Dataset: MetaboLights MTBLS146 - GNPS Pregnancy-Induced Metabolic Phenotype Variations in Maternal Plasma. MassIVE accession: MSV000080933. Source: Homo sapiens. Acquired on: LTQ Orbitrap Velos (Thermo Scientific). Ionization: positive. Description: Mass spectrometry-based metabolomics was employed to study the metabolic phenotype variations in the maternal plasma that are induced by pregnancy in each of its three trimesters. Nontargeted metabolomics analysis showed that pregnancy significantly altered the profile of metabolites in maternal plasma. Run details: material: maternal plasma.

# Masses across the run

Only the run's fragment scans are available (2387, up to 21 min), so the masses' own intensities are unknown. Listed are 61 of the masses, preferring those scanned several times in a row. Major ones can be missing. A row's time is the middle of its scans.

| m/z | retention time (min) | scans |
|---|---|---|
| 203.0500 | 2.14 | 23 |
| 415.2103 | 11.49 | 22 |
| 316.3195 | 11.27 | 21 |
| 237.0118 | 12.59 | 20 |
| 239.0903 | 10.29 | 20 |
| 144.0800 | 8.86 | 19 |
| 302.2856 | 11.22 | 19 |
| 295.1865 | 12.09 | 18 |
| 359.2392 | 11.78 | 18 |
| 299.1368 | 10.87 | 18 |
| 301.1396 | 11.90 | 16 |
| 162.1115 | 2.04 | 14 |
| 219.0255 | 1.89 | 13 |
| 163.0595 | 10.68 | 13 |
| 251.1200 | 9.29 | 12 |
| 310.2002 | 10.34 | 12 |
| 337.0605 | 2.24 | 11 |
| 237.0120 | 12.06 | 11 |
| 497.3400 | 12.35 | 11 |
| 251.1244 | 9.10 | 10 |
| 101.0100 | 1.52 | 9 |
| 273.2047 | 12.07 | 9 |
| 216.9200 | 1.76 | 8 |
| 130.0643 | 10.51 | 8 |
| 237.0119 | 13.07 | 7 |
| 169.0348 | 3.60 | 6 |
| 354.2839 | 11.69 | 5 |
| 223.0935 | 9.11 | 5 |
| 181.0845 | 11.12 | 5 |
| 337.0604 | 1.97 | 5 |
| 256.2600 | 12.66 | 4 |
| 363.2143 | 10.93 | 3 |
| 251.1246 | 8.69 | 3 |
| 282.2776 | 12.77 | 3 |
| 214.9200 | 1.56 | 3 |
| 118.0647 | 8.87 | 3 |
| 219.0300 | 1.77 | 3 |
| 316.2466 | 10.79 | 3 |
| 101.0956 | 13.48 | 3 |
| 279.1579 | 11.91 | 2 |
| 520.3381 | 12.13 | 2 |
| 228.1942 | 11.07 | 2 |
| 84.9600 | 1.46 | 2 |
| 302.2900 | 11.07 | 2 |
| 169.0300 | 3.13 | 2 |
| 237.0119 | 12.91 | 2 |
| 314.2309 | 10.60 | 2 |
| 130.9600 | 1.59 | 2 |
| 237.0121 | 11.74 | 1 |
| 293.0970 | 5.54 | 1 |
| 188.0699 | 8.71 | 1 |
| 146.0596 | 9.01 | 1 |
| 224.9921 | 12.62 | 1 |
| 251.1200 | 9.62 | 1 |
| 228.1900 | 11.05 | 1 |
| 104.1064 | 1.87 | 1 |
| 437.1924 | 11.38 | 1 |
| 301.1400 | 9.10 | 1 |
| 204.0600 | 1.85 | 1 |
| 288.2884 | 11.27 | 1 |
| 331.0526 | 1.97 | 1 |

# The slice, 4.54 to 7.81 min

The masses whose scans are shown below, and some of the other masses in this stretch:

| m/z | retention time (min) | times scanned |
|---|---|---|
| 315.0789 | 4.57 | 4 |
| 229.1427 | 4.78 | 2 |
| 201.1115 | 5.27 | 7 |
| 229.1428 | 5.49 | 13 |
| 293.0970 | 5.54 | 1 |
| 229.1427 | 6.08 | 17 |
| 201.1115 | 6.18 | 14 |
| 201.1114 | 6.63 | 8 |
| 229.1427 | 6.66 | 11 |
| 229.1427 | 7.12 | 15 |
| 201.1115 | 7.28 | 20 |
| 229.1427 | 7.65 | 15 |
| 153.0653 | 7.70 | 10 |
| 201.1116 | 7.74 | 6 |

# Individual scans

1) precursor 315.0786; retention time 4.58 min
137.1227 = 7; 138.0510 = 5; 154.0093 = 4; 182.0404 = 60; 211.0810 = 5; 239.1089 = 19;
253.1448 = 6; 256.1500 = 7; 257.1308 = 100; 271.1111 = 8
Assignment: Ion formula probably C10H16N2NaO8+. Much of the strong signal is not assigned to this ion.

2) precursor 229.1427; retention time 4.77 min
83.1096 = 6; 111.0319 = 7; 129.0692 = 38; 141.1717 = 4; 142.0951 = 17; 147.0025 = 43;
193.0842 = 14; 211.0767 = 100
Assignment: Ion formula probably C12H21O4+. A better scan would help confirm this. Much of the strong signal is not assigned to this ion.

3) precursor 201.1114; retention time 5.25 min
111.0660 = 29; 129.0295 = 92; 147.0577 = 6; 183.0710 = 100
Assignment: Ion formula probably C10H17O4+. A better scan would help confirm this. Much of the strong signal is not assigned to this ion.

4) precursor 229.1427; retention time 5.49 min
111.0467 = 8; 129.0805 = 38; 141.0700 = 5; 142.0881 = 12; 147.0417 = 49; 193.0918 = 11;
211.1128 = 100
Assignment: Ion formula C12H21O4+; adduct and structure open. A better scan would help confirm this. Much of the strong signal is not assigned to this ion.

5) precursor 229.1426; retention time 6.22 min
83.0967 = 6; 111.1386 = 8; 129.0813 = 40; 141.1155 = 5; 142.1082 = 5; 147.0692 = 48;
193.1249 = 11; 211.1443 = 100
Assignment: Ion formula probably C12H21O4+. A better scan would help confirm this. Much of the strong signal is not assigned to this ion.

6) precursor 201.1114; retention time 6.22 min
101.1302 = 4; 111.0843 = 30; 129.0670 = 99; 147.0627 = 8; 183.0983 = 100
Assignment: Ion formula probably C10H17O4+. A better scan would help confirm this. Much of the strong signal is not assigned to this ion.

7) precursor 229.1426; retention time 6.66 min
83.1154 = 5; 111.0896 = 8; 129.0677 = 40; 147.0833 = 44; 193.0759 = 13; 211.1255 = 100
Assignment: Ion formula probably C12H21O4+. A better scan would help confirm this. Much of the strong signal is not assigned to this ion.

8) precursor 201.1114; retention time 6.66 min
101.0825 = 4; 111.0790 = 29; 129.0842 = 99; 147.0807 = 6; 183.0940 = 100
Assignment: Ion formula probably C10H17O4+. A better scan would help confirm this. Much of the strong signal is not assigned to this ion.

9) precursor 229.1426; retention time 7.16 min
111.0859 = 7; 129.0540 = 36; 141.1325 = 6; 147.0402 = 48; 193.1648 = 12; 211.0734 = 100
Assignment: Ion formula probably C12H21O4+. A better scan would help confirm this. Much of the strong signal is not assigned to this ion.

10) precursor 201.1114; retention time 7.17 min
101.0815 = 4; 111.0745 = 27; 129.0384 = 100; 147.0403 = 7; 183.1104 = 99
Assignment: Ion formula probably C10H17O4+. A better scan would help confirm this. Much of the strong signal is not assigned to this ion.

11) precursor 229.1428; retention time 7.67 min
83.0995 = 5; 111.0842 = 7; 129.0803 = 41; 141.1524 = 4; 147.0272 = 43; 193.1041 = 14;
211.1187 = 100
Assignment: Ion formula C12H21O4+; adduct and structure open. A better scan would help confirm this. Much of the strong signal is not assigned to this ion.

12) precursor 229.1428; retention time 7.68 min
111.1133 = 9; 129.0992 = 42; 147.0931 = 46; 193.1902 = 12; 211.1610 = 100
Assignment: Ion formula probably C12H21O4+. A better scan would help confirm this. Much of the strong signal is not assigned to this ion.

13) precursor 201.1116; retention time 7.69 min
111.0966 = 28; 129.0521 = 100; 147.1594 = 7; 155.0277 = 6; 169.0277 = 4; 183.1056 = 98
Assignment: Ion formula probably C10H17O4+. A better scan would help confirm this. Much of the strong signal is not assigned to this ion.

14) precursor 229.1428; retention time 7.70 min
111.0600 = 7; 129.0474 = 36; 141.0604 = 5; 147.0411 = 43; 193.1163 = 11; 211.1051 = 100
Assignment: Ion formula probably C12H21O4+. A better scan would help confirm this. Much of the strong signal is not assigned to this ion.

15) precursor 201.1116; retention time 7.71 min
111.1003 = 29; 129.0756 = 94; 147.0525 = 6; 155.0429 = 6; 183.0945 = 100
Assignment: Ion formula probably C10H17O4+. A better scan would help confirm this. Much of the strong signal is not assigned to this ion.

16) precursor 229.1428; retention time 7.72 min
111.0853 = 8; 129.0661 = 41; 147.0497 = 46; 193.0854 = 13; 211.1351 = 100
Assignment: Ion formula probably C12H21O4+. A better scan would help confirm this.

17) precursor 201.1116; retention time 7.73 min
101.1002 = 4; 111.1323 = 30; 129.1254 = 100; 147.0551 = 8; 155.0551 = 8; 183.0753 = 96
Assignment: Ion formula probably C10H17O4+. A better scan would help confirm this. Much of the strong signal is not assigned to this ion.

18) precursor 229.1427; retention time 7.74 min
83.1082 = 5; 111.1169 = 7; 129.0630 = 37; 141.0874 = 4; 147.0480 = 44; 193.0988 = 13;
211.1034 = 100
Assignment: Ion formula probably C12H21O4+. A better scan would help confirm this. Much of the strong signal is not assigned to this ion.

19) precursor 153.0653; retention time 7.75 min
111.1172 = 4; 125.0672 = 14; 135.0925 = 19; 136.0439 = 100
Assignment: Ion formula probably C7H9N2O2+. A better scan would help confirm this. Much of the strong signal is not assigned to this ion.

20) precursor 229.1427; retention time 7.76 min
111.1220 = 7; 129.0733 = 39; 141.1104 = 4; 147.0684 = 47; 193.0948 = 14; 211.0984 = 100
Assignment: Ion formula C12H21O4+; adduct and structure open. A better scan would help confirm this. Much of the strong signal is not assigned to this ion.

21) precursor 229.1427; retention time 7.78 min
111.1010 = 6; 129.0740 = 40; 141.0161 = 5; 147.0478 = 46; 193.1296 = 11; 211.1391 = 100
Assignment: Ion formula probably C12H21O4+. A better scan would help confirm this. Much of the strong signal is not assigned to this ion.

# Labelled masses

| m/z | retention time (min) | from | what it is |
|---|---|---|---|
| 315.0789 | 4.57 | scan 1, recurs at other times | tentatively C10H16N2NaO8+ (the spectrum may be mixed) (perhaps background, or a peak's tail) |
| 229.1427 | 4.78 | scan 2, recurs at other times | tentatively C12H21O4+ (the spectrum may be mixed) (perhaps background, or a peak's tail) |
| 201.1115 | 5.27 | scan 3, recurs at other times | tentatively C10H17O4+ (the spectrum may be mixed) (perhaps background, or a peak's tail) |
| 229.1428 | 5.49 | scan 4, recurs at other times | probably C12H21O4+ (the spectrum may be mixed) (perhaps background, or a peak's tail) |
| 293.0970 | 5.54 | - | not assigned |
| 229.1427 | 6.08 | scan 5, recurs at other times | tentatively C12H21O4+ (the spectrum may be mixed) (perhaps background, or a peak's tail) |
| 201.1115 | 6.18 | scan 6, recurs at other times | tentatively C10H17O4+ (the spectrum may be mixed) (perhaps background, or a peak's tail) |
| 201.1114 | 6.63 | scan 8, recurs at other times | tentatively C10H17O4+ (the spectrum may be mixed) (perhaps background, or a peak's tail) |
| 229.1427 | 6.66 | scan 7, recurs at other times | tentatively C12H21O4+ (the spectrum may be mixed) (perhaps background, or a peak's tail) |
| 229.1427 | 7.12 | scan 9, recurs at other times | tentatively C12H21O4+ (the spectrum may be mixed) (perhaps background, or a peak's tail) |
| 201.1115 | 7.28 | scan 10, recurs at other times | tentatively C10H17O4+ (the spectrum may be mixed) (perhaps background, or a peak's tail) |
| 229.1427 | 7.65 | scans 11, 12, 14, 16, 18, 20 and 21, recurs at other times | probably C12H21O4+ (the spectrum may be mixed) (perhaps background, or a peak's tail) |
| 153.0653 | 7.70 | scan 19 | tentatively C7H9N2O2+ (the spectrum may be mixed) |
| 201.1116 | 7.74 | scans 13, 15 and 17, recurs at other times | tentatively C10H17O4+ (the spectrum may be mixed) (perhaps background, or a peak's tail) |